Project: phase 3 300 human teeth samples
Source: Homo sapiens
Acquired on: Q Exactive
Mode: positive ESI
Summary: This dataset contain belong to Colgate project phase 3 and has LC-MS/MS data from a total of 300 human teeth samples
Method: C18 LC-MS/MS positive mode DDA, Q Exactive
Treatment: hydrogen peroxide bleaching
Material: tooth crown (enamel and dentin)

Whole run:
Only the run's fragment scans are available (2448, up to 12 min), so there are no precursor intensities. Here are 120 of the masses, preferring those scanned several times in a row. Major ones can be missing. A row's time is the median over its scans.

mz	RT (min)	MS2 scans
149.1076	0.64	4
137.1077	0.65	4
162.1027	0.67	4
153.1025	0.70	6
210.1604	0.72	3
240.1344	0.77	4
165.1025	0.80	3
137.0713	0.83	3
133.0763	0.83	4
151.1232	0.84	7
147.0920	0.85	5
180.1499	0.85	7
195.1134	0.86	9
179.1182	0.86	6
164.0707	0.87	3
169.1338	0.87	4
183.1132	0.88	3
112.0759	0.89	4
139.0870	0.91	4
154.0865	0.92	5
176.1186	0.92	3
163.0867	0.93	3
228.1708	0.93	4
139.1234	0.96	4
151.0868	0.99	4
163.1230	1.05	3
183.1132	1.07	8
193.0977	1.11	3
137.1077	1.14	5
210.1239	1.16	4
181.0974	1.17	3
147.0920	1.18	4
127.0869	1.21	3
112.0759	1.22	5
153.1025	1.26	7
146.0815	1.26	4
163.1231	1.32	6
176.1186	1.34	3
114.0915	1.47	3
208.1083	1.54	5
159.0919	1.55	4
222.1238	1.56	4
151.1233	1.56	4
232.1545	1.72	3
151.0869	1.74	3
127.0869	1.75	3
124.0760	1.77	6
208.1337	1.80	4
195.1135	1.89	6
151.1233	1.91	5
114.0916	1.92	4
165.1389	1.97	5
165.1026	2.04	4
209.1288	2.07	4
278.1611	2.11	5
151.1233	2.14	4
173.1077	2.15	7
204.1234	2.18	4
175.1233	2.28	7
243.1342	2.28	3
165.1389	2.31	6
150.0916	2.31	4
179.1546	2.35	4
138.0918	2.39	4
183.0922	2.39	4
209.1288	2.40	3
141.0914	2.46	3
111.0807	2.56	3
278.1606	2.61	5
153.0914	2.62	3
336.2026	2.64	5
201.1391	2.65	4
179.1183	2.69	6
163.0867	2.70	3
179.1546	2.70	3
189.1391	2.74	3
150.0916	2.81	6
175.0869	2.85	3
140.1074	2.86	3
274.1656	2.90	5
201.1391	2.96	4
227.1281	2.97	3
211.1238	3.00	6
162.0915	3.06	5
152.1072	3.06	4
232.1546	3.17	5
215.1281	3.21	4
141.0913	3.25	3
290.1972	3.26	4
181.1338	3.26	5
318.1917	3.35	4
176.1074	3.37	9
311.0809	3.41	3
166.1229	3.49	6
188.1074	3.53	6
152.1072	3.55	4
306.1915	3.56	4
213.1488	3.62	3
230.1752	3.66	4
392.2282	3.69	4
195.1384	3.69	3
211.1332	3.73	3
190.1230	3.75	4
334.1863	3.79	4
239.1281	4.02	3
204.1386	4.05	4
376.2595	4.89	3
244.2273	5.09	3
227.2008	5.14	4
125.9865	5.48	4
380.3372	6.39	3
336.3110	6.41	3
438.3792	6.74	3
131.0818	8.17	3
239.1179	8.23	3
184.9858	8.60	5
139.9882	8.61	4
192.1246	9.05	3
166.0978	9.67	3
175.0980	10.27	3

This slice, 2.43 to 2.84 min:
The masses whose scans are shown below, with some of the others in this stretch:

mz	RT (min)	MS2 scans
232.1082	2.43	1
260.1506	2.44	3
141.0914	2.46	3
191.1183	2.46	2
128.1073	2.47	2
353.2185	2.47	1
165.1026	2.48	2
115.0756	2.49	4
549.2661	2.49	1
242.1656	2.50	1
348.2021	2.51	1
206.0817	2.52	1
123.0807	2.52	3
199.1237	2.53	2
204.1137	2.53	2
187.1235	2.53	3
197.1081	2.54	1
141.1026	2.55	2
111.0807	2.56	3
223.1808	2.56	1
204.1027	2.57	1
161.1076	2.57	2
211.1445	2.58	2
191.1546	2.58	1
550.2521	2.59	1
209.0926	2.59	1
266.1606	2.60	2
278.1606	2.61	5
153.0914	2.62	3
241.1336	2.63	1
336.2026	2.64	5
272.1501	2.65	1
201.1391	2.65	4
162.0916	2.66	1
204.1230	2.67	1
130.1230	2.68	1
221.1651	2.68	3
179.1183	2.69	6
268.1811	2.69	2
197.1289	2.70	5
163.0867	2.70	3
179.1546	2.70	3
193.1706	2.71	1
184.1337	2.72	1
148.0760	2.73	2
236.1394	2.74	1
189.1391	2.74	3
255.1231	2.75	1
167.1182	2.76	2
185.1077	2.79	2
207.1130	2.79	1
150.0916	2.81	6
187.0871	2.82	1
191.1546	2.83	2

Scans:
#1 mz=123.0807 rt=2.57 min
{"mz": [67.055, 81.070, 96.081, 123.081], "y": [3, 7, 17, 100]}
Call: Composition C8H11O+; not identified further.

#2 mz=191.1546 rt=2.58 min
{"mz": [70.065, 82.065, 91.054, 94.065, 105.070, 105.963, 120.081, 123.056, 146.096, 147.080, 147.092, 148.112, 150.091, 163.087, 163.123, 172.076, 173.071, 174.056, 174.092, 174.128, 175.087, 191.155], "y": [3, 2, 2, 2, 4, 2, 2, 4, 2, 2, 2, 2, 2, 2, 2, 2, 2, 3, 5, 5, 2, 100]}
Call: Best ion formula, uncertain: C12H19N2+.

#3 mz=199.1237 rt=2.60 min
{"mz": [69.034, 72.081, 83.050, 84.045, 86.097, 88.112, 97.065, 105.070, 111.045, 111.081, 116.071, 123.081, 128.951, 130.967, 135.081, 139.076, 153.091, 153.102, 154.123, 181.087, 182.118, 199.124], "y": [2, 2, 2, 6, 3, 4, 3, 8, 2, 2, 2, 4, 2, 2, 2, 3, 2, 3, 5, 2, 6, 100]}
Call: Small ions: 105.070 C8H9+.

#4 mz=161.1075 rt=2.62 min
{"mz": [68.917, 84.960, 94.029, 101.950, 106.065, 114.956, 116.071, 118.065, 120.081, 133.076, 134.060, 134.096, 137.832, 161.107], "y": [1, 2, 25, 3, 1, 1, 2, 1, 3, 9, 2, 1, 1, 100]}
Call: Composition C10H13N2+; not identified further.

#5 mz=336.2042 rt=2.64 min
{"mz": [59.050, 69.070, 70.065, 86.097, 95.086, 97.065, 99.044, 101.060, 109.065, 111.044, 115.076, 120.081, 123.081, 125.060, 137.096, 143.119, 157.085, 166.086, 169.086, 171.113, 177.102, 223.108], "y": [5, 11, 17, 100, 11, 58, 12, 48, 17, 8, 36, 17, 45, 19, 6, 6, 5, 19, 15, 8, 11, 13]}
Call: Small ions: 171.113 C8H15N2O2+, 143.119 C7H15N2O+, 137.096 C9H13O+, 125.060 C7H9O2+, 123.081 C8H11O+, 120.081 C8H10N+, 115.076 C6H11O2+, 111.044 C6H7O2+, 109.065 C7H9O+, 101.060 C5H9O2+, 99.044 C5H7O2+, 97.065 C6H9O+, 95.086 C7H11+, 86.097 C5H12N+, 70.065 C4H8N+, 69.070 C5H9+. Possible markers: 120.081 (phenylalanine immonium), 86.097 (leucine or isoleucine immonium), 70.065 (proline immonium).

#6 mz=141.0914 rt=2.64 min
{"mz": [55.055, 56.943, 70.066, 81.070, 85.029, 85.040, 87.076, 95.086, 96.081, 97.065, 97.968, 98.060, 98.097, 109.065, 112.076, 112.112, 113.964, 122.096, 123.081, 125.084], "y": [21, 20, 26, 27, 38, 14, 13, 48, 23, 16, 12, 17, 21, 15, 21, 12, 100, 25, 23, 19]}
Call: Neutral losses: H2O to 123.081, CH2O2 to 95.086, C4H8 to 85.029, C2H4O2 to 81.070. Small ions: 123.081 C8H11O+, 112.076 C6H10NO+, 109.065 C7H9O+, 98.060 C5H8NO+, 97.065 C6H9O+, 96.081 C6H10N+, 95.086 C7H11+, 85.040 C3H5N2O+, 85.029 C4H5O2+, 81.070 C6H9+, 70.066 C4H8N+, 55.055 C4H7+. Possible markers: 70.066 (proline immonium).

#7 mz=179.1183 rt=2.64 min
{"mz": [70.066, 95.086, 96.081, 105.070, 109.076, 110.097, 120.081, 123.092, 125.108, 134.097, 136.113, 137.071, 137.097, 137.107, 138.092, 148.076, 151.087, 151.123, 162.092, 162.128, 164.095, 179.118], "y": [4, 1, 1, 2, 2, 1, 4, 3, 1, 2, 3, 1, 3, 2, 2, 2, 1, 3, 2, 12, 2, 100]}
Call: Composition C10H15N2O+; not identified further.
Assigned peaks: m/z 70.066 C4H8N+; m/z 95.086 C7H11+; m/z 96.081 C6H10N+; m/z 105.070 C8H9+; m/z 109.076 C6H9N2+; m/z 110.097 C7H12N+; m/z 120.081 C8H10N+; m/z 123.092 C7H11N2+; m/z 125.108 C7H13N2+; m/z 134.097 C9H12N+; m/z 136.113 C9H14N+; m/z 137.071 C7H9N2O+; m/z 137.097 C9H13O+; m/z 137.107 C8H13N2+; m/z 138.092 C8H12NO+; m/z 148.076 C9H10NO+; m/z 151.087 C8H11N2O+; m/z 151.123 C9H15N2+; m/z 162.092 C10H12NO+; m/z 164.095 C9H12N2O+•; m/z 179.118 precursor

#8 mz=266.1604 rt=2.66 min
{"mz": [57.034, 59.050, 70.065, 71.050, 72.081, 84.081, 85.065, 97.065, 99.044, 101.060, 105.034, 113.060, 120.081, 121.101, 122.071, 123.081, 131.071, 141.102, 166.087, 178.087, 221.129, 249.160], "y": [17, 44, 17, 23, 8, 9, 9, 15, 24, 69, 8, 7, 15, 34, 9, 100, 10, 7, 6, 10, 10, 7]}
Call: Ion C11H24NO6+, likely [M+NH4]+ of C11H20O6; structure open.
Assigned peaks: m/z 57.034 C3H5O+; m/z 59.050 C3H7O+; m/z 71.050 C4H7O+; m/z 85.065 C5H9O+; m/z 97.065 C6H9O+; m/z 99.044 C5H7O2+; m/z 101.060 C5H9O2+; m/z 105.034 C7H5O+; m/z 113.060 C6H9O2+; m/z 121.101 C9H13+; m/z 123.081 C8H11O+; m/z 131.071 C6H11O3+; m/z 166.087 C9H12NO2+; m/z 178.087 C10H12NO2+

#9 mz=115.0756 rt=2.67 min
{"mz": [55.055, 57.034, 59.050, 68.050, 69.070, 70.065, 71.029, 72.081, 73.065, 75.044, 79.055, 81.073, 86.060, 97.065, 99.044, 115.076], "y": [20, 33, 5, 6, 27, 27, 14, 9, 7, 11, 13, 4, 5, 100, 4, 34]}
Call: Formula only (level 4): ion C6H11O2+; adduct uncertain.
Assigned peaks: m/z 55.055 C4H7+; m/z 57.034 C3H5O+; m/z 59.050 C3H7O+; m/z 69.070 C5H9+; m/z 73.065 C4H9O+; m/z 75.044 C3H7O2+; m/z 79.055 C6H7+; m/z 97.065 C6H9O+; m/z 99.044 C5H7O2+; m/z 115.076 precursor

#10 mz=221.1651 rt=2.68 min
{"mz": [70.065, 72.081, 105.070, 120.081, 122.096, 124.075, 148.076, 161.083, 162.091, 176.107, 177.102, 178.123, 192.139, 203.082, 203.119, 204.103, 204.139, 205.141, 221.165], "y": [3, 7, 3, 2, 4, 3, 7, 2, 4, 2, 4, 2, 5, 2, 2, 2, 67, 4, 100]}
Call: Ion C13H21N2O+, likely [M+H]+ of C13H20N2O; structure open.
Assigned peaks: m/z 70.065 C4H8N+; m/z 72.081 C4H10N+; m/z 105.070 C8H9+; m/z 122.096 C8H12N+; m/z 148.076 C9H10NO+; m/z 162.091 C10H12NO+; m/z 177.102 C10H13N2O+; m/z 192.139 C12H18NO+; m/z 204.139 C13H18NO+; m/z 221.165 precursor

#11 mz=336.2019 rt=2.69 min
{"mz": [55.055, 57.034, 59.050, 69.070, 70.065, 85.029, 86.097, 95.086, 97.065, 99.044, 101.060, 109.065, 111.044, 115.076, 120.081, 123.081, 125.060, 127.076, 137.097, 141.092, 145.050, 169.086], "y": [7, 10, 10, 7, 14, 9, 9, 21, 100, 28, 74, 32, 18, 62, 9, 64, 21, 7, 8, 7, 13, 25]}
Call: Composition C15H30NO7+; not identified further.
Assigned peaks: m/z 55.055 C4H7+; m/z 57.034 C3H5O+; m/z 59.050 C3H7O+; m/z 69.070 C5H9+; m/z 85.029 C4H5O2+; m/z 95.086 C7H11+; m/z 97.065 C6H9O+; m/z 99.044 C5H7O2+; m/z 101.060 C5H9O2+; m/z 109.065 C7H9O+; m/z 111.044 C6H7O2+; m/z 115.076 C6H11O2+; m/z 123.081 C8H11O+; m/z 125.060 C7H9O2+; m/z 127.076 C7H11O2+; m/z 137.097 C9H13O+; m/z 141.092 C8H13O2+; m/z 145.050 C6H9O4+; m/z 169.086 C9H13O3+

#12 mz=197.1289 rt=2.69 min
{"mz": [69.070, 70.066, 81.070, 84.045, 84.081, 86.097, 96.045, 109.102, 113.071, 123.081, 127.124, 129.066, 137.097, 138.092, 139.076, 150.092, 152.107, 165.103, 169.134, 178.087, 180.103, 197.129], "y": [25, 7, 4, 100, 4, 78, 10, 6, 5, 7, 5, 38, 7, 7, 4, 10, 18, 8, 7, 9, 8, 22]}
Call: Composition C10H17N2O2+; not identified further.
Assigned peaks: m/z 69.070 C5H9+; m/z 70.066 C4H8N+; m/z 84.045 C4H6NO+; m/z 86.097 C5H12N+; m/z 96.045 C5H6NO+; m/z 109.102 C8H13+; m/z 113.071 C5H9N2O+; m/z 123.081 C8H11O+; m/z 127.124 C7H15N2+; m/z 129.066 C5H9N2O2+; m/z 137.097 C9H13O+; m/z 138.092 C8H12NO+; m/z 139.076 C8H11O2+; m/z 150.092 C9H12NO+; m/z 152.107 C9H14NO+; m/z 165.103 C9H13N2O+; m/z 169.134 C9H17N2O+; m/z 180.103 C10H14NO2+; m/z 197.129 precursor

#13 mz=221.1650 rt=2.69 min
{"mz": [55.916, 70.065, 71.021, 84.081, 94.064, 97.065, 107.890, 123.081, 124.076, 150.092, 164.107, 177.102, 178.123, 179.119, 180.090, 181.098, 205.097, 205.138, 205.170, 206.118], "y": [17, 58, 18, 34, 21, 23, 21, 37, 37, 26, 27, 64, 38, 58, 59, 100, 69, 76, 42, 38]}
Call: Composition C13H21N2O+; not identified further. This scan alone may not settle the call.

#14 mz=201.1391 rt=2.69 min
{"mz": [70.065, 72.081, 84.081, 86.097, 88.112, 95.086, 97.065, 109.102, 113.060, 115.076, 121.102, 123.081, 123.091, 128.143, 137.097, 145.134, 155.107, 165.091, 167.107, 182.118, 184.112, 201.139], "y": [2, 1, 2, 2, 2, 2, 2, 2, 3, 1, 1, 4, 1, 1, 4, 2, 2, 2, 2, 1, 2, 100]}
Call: Best ion formula, uncertain: C13H17N2+. This scan alone may not settle the call.

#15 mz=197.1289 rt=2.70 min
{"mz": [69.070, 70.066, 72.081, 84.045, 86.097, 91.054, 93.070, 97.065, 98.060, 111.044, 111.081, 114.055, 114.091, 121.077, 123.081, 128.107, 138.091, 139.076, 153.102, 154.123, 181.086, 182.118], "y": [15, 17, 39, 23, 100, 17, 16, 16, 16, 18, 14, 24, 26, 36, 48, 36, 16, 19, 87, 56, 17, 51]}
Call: Best ion formula, uncertain: C10H17N2O2+.
Assigned peaks: m/z 69.070 C5H9+; m/z 70.066 C4H8N+; m/z 72.081 C4H10N+; m/z 84.045 C4H6NO+; m/z 86.097 C5H12N+; m/z 91.054 C7H7+; m/z 93.070 C7H9+; m/z 97.065 C6H9O+; m/z 98.060 C5H8NO+; m/z 111.044 C6H7O2+; m/z 111.081 C7H11O+; m/z 114.055 C5H8NO2+; m/z 114.091 C6H12NO+; m/z 121.077 C7H9N2+; m/z 123.081 C8H11O+; m/z 128.107 C7H14NO+; m/z 138.091 C8H12NO+; m/z 139.076 C8H11O2+; m/z 153.102 C8H13N2O+; m/z 154.123 C9H16NO+

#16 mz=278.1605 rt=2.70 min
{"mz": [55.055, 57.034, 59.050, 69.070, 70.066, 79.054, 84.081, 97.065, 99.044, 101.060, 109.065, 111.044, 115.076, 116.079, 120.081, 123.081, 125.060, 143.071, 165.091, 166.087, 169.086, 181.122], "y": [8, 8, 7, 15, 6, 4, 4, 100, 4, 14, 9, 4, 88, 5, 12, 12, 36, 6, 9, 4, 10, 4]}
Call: Ion C12H24NO6+, likely [M+NH4]+ of C12H20O6; structure open.
Assigned peaks: m/z 55.055 C4H7+; m/z 57.034 C3H5O+; m/z 59.050 C3H7O+; m/z 69.070 C5H9+; m/z 79.054 C6H7+; m/z 97.065 C6H9O+; m/z 101.060 C5H9O2+; m/z 109.065 C7H9O+; m/z 115.076 C6H11O2+; m/z 123.081 C8H11O+; m/z 125.060 C7H9O2+; m/z 143.071 C7H11O3+; m/z 165.091 C10H13O2+; m/z 169.086 C9H13O3+

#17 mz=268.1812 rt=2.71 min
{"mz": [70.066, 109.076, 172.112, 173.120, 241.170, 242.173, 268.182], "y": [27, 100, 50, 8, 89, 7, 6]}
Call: Composition C17H22N3+; not identified further.
Assigned peaks: m/z 70.066 C4H8N+; m/z 109.076 C6H9N2+; m/z 172.112 C12H14N+; m/z 241.170 C16H21N2+; m/z 268.182 precursor

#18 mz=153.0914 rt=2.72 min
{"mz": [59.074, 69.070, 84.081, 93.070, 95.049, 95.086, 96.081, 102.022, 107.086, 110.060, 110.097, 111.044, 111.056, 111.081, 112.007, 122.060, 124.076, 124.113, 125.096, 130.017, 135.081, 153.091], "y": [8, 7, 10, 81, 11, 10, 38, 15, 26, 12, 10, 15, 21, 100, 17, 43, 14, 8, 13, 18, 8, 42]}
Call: Composition C9H13O2+; not identified further.
Assigned peaks: m/z 69.070 C5H9+; m/z 93.070 C7H9+; m/z 95.049 C6H7O+; m/z 95.086 C7H11+; m/z 107.086 C8H11+; m/z 111.044 C6H7O2+; m/z 111.081 C7H11O+; m/z 125.096 C8H13O+; m/z 135.081 C9H11O+; m/z 153.091 precursor

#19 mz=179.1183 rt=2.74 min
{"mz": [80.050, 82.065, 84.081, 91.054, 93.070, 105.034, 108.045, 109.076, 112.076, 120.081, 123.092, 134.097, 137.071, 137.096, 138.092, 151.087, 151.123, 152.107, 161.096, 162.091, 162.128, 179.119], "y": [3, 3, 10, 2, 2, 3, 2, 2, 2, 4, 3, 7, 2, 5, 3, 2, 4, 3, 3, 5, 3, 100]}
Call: Composition C10H15N2O+; not identified further.
Assigned peaks: m/z 80.050 C5H6N+; m/z 82.065 C5H8N+; m/z 84.081 C5H10N+; m/z 91.054 C7H7+; m/z 93.070 C7H9+; m/z 105.034 C7H5O+; m/z 108.045 C6H6NO+; m/z 109.076 C6H9N2+; m/z 112.076 C6H10NO+; m/z 120.081 C8H10N+; m/z 123.092 C7H11N2+; m/z 134.097 C9H12N+; m/z 137.071 C7H9N2O+; m/z 137.096 C9H13O+; m/z 138.092 C8H12NO+; m/z 151.087 C8H11N2O+; m/z 151.123 C9H15N2+; m/z 152.107 C9H14NO+; m/z 162.091 C10H12NO+; m/z 179.119 precursor

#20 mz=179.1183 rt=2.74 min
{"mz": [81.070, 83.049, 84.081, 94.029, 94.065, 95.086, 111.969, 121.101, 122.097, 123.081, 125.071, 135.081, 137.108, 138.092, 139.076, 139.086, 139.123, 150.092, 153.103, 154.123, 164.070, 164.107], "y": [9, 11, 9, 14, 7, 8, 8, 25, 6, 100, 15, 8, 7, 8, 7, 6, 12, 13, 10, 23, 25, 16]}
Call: Composition C10H15N2O+; not identified further.
Assigned peaks: m/z 81.070 C6H9+; m/z 83.049 C5H7O+; m/z 84.081 C5H10N+; m/z 94.029 C5H4NO+; m/z 94.065 C6H8N+; m/z 95.086 C7H11+; m/z 121.101 C9H13+; m/z 122.097 C8H12N+; m/z 123.081 C8H11O+; m/z 125.071 C6H9N2O+; m/z 135.081 C9H11O+; m/z 137.108 C8H13N2+; m/z 138.092 C8H12NO+; m/z 139.086 C7H11N2O+; m/z 150.092 C9H12NO+; m/z 153.103 C8H13N2O+

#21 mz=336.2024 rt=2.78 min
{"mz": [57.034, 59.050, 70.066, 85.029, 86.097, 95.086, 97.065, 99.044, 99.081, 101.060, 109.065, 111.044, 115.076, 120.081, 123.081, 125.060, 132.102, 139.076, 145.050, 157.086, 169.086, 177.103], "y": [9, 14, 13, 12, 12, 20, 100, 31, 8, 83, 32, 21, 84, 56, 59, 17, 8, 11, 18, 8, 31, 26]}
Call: Composition C15H30NO7+; not identified further.
Assigned peaks: m/z 57.034 C3H5O+; m/z 59.050 C3H7O+; m/z 85.029 C4H5O2+; m/z 95.086 C7H11+; m/z 97.065 C6H9O+; m/z 99.044 C5H7O2+; m/z 99.081 C6H11O+; m/z 101.060 C5H9O2+; m/z 109.065 C7H9O+; m/z 111.044 C6H7O2+; m/z 115.076 C6H11O2+; m/z 123.081 C8H11O+; m/z 125.060 C7H9O2+; m/z 139.076 C8H11O2+; m/z 145.050 C6H9O4+; m/z 157.086 C8H13O3+; m/z 169.086 C9H13O3+

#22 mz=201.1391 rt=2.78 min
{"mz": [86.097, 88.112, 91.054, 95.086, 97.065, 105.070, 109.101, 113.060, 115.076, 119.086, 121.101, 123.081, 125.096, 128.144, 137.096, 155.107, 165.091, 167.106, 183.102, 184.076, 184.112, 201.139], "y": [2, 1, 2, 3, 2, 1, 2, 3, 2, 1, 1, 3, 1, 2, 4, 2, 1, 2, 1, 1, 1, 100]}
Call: Composition C13H17N2+; not identified further. This scan alone may not settle the call.

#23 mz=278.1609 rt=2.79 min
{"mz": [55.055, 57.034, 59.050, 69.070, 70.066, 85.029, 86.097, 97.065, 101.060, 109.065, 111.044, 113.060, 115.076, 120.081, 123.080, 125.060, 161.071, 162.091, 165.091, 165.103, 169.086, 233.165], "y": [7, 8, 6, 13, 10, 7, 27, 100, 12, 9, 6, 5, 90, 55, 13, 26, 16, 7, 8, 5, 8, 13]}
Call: Best ion formula, uncertain: C12H24NO6+. This scan alone may not settle the call.
Assigned peaks: m/z 55.055 C4H7+; m/z 57.034 C3H5O+; m/z 59.050 C3H7O+; m/z 69.070 C5H9+; m/z 85.029 C4H5O2+; m/z 97.065 C6H9O+; m/z 101.060 C5H9O2+; m/z 109.065 C7H9O+; m/z 111.044 C6H7O2+; m/z 113.060 C6H9O2+; m/z 115.076 C6H11O2+; m/z 123.080 C8H11O+; m/z 125.060 C7H9O2+; m/z 162.091 C10H12NO+; m/z 165.091 C10H13O2+; m/z 169.086 C9H13O3+

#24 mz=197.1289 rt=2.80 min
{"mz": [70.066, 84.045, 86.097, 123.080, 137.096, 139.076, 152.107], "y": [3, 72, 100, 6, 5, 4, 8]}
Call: Composition C10H17N2O2+; not identified further.
Assigned peaks: m/z 84.045 C4H6NO+; m/z 86.097 C5H12N+; m/z 123.080 C8H11O+; m/z 137.096 C9H13O+; m/z 152.107 C9H14NO+

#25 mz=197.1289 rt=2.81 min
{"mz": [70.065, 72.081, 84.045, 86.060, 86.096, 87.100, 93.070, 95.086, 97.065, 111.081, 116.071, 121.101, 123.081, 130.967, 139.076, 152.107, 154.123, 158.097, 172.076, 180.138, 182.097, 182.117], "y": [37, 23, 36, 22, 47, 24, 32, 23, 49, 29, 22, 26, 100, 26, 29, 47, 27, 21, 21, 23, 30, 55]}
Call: Best ion formula, uncertain: C10H17N2O2+.
Assigned peaks: m/z 70.065 C4H8N+; m/z 72.081 C4H10N+; m/z 84.045 C4H6NO+; m/z 86.060 C4H8NO+; m/z 86.096 C5H12N+; m/z 93.070 C7H9+; m/z 95.086 C7H11+; m/z 97.065 C6H9O+; m/z 111.081 C7H11O+; m/z 116.071 C5H10NO2+; m/z 121.101 C9H13+; m/z 123.081 C8H11O+; m/z 139.076 C8H11O2+; m/z 152.107 C9H14NO+; m/z 154.123 C9H16NO+

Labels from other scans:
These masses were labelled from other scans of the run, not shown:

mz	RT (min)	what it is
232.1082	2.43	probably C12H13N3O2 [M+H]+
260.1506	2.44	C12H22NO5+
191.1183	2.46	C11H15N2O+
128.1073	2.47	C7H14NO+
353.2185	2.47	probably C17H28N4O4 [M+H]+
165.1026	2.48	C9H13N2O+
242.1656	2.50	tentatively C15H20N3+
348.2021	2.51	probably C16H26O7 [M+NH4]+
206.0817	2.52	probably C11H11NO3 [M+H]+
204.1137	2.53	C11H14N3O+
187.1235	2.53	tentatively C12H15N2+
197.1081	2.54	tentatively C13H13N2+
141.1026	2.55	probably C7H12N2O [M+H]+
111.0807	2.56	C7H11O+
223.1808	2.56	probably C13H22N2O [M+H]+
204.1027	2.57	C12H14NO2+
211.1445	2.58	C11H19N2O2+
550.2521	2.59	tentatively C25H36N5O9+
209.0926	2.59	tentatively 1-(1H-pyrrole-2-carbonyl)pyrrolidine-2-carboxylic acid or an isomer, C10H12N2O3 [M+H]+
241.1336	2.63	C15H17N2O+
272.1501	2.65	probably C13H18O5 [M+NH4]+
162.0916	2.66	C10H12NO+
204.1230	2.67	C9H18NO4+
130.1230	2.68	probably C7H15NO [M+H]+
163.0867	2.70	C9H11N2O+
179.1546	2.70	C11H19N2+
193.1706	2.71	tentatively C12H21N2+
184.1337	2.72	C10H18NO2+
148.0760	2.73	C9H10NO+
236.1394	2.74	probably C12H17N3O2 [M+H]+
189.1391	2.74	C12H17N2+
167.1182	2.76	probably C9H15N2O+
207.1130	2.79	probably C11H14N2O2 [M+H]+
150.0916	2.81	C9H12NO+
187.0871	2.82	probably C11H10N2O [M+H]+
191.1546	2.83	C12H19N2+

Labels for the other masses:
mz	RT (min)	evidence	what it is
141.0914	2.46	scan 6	not assigned
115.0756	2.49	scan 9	C6H11O2+
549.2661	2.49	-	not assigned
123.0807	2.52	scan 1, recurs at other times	probably C8H11O+ (perhaps background, or a peak's tail)
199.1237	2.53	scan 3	not assigned
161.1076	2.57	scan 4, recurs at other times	probably C10H13N2+ (perhaps background, or a peak's tail)
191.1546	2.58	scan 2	tentatively C12H19N2+
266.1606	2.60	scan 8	probably C11H20O6 [M+NH4]+
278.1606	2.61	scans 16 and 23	probably C12H20O6 [M+NH4]+
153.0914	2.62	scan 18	C9H13O2+
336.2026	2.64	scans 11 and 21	C15H30NO7+
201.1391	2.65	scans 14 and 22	tentatively C13H17N2+
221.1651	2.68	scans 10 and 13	probably C13H20N2O [M+H]+
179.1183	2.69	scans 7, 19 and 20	C10H15N2O+
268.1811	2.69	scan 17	C17H22N3+
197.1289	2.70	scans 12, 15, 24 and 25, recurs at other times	C10H17N2O2+ (perhaps background, or a peak's tail)
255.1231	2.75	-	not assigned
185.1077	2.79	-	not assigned